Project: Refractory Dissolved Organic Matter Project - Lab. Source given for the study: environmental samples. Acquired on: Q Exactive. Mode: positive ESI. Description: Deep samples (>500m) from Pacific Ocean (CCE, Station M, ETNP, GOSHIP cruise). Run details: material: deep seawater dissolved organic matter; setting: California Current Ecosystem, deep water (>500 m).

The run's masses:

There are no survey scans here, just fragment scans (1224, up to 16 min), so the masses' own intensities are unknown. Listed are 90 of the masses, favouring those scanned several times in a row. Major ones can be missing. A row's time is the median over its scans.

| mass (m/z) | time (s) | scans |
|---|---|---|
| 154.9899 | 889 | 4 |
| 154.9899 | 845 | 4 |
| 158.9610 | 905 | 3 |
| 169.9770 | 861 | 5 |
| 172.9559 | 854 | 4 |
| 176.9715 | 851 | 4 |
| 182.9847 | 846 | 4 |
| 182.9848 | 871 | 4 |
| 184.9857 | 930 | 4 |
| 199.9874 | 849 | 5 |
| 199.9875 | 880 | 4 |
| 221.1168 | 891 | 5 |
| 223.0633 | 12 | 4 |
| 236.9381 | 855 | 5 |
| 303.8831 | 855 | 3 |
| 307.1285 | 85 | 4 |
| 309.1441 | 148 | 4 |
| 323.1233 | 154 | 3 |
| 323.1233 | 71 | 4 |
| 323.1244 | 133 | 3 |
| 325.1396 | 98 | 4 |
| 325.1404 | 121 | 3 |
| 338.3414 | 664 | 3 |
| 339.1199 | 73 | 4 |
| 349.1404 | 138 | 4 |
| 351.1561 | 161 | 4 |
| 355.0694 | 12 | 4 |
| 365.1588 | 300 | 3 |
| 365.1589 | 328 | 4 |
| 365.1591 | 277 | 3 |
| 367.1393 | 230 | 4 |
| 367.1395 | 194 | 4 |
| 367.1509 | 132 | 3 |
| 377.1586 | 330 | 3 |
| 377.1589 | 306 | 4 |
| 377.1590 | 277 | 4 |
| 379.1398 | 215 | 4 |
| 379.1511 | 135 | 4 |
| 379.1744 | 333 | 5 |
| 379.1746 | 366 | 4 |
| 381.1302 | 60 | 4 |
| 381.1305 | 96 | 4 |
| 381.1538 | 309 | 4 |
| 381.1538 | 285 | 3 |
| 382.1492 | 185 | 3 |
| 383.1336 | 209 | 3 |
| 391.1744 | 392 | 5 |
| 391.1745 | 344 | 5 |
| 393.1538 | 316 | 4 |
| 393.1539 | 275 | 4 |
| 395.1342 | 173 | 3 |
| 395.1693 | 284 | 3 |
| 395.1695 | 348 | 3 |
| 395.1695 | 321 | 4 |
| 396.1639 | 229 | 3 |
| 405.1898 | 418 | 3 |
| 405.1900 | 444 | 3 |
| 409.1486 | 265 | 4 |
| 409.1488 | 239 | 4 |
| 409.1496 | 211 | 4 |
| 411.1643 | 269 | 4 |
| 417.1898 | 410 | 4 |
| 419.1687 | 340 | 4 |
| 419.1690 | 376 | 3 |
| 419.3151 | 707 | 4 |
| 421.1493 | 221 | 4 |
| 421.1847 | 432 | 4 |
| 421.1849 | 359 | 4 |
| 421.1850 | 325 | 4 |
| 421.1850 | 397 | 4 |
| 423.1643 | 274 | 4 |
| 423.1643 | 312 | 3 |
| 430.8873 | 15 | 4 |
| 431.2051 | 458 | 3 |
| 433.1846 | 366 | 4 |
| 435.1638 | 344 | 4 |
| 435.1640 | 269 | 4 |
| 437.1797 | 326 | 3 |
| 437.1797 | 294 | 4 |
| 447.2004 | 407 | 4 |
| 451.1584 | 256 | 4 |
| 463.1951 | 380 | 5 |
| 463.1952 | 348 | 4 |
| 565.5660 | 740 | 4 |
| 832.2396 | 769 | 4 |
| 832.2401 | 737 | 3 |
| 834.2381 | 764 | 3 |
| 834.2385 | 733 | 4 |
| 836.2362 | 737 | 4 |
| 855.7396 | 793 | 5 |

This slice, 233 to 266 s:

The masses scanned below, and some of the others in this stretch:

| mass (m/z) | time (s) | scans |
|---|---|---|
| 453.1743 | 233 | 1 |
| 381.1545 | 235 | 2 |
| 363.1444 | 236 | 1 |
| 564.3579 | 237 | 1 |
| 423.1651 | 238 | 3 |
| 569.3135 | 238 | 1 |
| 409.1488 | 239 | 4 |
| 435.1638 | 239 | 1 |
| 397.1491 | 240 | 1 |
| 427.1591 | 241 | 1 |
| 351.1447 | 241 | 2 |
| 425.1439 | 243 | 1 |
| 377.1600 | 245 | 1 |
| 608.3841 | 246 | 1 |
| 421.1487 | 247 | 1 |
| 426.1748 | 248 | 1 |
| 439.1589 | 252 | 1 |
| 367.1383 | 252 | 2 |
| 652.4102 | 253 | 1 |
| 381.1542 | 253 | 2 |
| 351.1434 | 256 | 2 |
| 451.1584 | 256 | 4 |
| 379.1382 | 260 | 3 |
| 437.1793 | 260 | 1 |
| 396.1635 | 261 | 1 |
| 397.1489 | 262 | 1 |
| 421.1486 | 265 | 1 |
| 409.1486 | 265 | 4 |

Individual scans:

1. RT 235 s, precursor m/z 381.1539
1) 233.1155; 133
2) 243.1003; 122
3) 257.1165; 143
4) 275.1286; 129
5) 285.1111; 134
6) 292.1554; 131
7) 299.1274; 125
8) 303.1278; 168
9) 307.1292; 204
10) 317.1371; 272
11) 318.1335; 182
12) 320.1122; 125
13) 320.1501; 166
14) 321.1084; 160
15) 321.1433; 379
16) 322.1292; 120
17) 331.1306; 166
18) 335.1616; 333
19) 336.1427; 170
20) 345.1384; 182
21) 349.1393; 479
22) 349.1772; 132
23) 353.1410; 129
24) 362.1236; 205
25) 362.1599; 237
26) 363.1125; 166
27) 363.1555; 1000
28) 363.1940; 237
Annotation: Composition C19H25O8+; not identified further. This scan alone may not settle the call.

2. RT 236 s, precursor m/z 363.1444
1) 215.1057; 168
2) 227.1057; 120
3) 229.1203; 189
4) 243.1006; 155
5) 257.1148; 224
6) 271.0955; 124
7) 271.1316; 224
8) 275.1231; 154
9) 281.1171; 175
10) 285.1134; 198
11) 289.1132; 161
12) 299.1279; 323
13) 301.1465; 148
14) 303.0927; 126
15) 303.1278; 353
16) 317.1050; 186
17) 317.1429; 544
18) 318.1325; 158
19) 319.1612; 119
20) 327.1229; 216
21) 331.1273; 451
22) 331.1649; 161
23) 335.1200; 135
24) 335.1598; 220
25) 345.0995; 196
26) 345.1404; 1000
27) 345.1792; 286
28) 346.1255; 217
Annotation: Mass differences fit 2 H2O to 327.1229, CH2O2 + H2O to 299.1279. No formula scored well. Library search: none.

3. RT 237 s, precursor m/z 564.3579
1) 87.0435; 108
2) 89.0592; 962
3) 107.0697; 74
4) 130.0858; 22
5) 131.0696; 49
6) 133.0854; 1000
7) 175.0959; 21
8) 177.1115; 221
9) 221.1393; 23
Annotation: [M+NH4]+ of C24H50O13. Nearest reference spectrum dodecaethylene glycol, OCCOCCOCCOCCOCCOCCOCCOCCOCCOCCOCCOCCO; the fit is partial, so an isomer is as likely.
Peaks: 87.0435: C4H7O2+ | 89.0592: C4H9O2+ | 131.0696: C6H11O3+ | 133.0854: C6H13O3+ | 175.0959: C8H15O4+ | 177.1115: C8H17O4+

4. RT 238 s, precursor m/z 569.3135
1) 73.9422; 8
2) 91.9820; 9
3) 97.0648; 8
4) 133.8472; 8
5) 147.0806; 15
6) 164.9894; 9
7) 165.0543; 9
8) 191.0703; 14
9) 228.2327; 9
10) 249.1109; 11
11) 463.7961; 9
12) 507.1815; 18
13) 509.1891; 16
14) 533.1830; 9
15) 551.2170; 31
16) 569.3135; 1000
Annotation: Comes out with scan 3, and the two masses fit one molecule, C24H50O13, as [M+NH4]+ there and [M+Na]+ here. The ion is then C24H50NaO13+.

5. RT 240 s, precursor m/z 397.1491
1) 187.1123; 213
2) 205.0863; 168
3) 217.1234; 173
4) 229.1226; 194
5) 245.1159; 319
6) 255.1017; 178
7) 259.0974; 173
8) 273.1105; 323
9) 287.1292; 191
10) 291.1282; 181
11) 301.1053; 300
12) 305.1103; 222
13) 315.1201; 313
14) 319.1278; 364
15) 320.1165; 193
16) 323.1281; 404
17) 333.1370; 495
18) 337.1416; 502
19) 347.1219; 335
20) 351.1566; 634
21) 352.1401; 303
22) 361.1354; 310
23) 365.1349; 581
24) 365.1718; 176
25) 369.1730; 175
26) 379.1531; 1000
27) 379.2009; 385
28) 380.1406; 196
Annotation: Ion formula probably C19H25O9+. Another ion of the same compound would help confirm this.

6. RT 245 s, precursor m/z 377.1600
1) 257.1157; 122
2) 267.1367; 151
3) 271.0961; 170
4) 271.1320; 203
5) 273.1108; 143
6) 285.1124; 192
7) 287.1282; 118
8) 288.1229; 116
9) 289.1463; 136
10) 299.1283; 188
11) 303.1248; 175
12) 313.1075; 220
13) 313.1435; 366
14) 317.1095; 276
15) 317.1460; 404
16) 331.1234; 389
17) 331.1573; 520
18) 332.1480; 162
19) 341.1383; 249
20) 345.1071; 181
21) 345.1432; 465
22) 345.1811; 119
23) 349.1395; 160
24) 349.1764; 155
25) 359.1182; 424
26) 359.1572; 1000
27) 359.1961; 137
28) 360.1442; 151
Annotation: Mass differences fit 2 H2O to 341.1383, CH2O2 + H2O to 313.1435. No formula scored well. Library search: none.

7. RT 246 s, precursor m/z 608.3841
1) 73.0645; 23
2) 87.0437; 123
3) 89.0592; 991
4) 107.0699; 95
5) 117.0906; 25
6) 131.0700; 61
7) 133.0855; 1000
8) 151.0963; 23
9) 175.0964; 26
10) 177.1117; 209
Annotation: Tentative: HO-PEG13-OH (C26H54O14, [M+NH4]+), OCCOCCOCCOCCOCCOCCOCCOCCOCCOCCOCCOCCOCCO, or a close isomer.
Peaks: 73.0645: C4H9O+ | 87.0437: C4H7O2+ | 89.0592: C4H9O2+ | 117.0906: C6H13O2+ | 133.0855: C6H13O3+ | 177.1117: C8H17O4+

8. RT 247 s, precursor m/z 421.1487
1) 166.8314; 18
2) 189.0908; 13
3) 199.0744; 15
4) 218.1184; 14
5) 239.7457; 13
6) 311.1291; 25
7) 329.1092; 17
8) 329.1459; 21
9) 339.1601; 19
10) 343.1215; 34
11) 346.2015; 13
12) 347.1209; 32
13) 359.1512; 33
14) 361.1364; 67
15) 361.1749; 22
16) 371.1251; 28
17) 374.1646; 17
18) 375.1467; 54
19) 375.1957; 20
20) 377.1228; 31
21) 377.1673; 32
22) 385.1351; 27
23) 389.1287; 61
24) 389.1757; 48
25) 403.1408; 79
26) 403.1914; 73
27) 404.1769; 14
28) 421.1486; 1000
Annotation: Ion formula probably C21H25O9+. This scan alone may not settle the call.

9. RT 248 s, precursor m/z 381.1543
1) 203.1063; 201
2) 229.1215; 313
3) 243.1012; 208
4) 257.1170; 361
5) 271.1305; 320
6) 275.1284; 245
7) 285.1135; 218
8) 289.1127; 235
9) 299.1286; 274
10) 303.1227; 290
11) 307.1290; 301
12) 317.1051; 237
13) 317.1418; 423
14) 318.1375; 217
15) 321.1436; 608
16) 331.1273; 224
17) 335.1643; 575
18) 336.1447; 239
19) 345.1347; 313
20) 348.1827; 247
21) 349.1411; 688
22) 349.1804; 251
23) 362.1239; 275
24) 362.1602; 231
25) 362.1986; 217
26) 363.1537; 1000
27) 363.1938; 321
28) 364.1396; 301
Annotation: Ion formula probably C19H25O8+. This scan alone may not settle the call.

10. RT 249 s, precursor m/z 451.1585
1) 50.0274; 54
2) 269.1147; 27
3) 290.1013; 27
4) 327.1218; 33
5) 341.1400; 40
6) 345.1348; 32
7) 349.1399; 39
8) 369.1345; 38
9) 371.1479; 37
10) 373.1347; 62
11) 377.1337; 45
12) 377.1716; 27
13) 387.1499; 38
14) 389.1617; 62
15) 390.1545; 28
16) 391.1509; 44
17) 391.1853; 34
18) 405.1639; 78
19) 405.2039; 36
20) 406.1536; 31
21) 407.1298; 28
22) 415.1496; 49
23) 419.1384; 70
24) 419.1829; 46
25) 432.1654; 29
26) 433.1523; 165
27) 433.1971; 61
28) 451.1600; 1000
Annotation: Ion formula probably C22H27O10+. This scan alone may not settle the call.

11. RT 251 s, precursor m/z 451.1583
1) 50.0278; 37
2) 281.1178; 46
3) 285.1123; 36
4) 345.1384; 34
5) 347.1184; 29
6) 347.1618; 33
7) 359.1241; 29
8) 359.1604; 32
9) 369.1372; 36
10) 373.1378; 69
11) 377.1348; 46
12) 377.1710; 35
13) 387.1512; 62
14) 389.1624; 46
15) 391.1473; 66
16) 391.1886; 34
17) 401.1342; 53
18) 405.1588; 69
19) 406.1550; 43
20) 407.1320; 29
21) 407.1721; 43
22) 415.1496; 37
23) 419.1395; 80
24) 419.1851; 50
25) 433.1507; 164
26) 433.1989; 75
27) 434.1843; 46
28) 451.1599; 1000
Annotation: Ion formula probably C22H27O10+. This scan alone may not settle the call.

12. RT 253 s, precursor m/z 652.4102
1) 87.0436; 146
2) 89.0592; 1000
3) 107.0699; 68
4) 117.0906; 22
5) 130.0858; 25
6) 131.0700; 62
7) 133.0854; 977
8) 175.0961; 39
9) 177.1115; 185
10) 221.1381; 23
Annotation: Tentative: HO-PEG14-OH (C28H58O15, [M+NH4]+), OCCOCCOCCOCCOCCOCCOCCOCCOCCOCCOCCOCCOCCOCCO, or a close isomer.
Peaks: 87.0436: C4H7O2+ | 89.0592: C4H9O2+ | 117.0906: C6H13O2+ | 131.0700: C6H11O3+ | 133.0854: C6H13O3+ | 175.0961: C8H15O4+ | 177.1115: C8H17O4+ | 221.1381: C10H21O5+

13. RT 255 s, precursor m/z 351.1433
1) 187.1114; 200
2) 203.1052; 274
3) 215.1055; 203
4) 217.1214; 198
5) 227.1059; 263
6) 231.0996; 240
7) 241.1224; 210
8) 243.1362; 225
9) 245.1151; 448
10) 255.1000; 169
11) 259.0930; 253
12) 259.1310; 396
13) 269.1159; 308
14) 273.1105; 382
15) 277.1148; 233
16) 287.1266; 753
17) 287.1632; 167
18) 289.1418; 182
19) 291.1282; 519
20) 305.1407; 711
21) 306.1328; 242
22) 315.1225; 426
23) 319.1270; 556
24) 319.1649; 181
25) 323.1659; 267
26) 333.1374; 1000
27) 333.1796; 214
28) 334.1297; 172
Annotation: Ion C18H23O7+, likely [M+H]+ of C18H22O7; structure open.

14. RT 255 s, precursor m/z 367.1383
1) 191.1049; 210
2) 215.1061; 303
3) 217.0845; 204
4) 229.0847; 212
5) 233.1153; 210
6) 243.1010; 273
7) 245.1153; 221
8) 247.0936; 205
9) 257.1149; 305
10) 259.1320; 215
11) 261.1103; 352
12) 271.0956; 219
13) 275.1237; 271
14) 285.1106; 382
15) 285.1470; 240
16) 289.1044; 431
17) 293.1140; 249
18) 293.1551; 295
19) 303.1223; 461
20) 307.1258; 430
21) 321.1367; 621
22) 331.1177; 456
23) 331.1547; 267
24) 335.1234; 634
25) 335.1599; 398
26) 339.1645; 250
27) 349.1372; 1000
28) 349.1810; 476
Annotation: Mass differences fit CH2O2 + H2O to 303.1223, C6H8O6 to 191.1049. No formula scored well. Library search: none.

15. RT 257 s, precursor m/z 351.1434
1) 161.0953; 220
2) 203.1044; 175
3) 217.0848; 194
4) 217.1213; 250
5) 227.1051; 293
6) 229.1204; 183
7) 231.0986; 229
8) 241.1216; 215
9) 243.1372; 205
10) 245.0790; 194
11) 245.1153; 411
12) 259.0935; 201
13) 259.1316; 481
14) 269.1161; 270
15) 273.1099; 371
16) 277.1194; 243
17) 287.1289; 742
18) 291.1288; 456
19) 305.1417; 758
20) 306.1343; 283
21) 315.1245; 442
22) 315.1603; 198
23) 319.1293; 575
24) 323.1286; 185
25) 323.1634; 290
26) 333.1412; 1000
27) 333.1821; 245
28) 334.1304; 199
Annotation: No formula scored well. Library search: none.

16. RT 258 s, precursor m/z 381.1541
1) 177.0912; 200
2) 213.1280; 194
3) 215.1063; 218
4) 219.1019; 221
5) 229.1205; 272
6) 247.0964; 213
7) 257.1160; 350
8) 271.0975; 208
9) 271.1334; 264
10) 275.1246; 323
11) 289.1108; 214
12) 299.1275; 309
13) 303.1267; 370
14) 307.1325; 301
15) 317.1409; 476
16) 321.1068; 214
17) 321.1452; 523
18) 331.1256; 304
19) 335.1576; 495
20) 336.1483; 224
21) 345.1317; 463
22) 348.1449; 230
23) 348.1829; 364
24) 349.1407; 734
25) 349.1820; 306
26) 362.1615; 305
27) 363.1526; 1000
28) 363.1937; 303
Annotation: Ion formula probably C19H25O8+.

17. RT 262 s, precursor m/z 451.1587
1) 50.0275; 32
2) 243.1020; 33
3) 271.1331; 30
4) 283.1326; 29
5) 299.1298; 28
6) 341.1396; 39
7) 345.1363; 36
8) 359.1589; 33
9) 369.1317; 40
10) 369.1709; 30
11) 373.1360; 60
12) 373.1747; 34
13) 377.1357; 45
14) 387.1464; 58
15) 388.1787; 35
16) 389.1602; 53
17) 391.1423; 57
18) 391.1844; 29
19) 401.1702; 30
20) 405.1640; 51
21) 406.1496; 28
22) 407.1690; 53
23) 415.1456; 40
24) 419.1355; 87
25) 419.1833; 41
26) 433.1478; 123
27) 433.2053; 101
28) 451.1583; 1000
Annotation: Composition C22H27O10+; not identified further. This scan alone may not settle the call.

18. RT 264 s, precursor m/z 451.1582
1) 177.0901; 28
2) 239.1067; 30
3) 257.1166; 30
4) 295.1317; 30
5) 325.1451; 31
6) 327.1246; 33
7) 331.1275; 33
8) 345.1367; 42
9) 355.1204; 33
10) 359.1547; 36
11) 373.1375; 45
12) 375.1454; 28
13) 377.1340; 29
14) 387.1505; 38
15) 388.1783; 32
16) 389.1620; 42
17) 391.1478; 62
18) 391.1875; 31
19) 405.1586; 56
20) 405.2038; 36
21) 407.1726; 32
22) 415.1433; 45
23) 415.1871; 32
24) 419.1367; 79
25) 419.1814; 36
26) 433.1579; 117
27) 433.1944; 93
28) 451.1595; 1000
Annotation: Composition C22H27O10+; not identified further. This scan alone may not settle the call.

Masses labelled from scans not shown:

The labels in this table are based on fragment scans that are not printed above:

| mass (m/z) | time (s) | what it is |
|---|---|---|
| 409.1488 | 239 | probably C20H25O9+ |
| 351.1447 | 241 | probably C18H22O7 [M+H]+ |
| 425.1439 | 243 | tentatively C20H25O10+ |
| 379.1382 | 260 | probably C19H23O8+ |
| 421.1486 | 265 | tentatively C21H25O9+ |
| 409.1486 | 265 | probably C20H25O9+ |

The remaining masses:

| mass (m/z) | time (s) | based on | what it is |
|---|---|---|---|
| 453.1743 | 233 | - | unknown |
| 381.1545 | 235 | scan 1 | probably C19H25O8+ |
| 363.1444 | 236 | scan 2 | unknown |
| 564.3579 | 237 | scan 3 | tentatively dodecaethylene glycol or an isomer, C24H50O13 [M+NH4]+, usually a lab contaminant |
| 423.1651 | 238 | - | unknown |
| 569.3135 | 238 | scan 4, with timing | probably [M+Na]+ of the molecule that gives 564.3579 (tentatively dodecaethylene glycol or an isomer), usually a lab contaminant |
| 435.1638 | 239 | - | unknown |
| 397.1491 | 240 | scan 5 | tentatively C19H25O9+ |
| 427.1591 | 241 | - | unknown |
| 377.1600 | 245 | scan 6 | unknown |
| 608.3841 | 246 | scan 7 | tentatively HO-PEG13-OH or an isomer, C26H54O14 [M+NH4]+, usually a lab contaminant |
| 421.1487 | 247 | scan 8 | tentatively C21H25O9+ |
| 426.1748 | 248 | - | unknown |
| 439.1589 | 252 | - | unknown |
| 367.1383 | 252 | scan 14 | unknown |
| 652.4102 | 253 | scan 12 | tentatively HO-PEG14-OH or an isomer, C28H58O15 [M+NH4]+, usually a lab contaminant |
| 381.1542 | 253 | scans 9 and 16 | tentatively C19H25O8+ |
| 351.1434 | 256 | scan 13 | probably C18H22O7 [M+H]+ |
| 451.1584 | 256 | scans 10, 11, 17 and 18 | tentatively C22H27O10+ |
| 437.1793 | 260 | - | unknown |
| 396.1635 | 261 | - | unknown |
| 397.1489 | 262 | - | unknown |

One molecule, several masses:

- At 237 s, 2 masses probably come from one molecule, tentatively dodecaethylene glycol or an isomer (C24H50O13), usually a lab contaminant: 564.3579 [M+NH4]+ and 569.3135 [M+Na]+.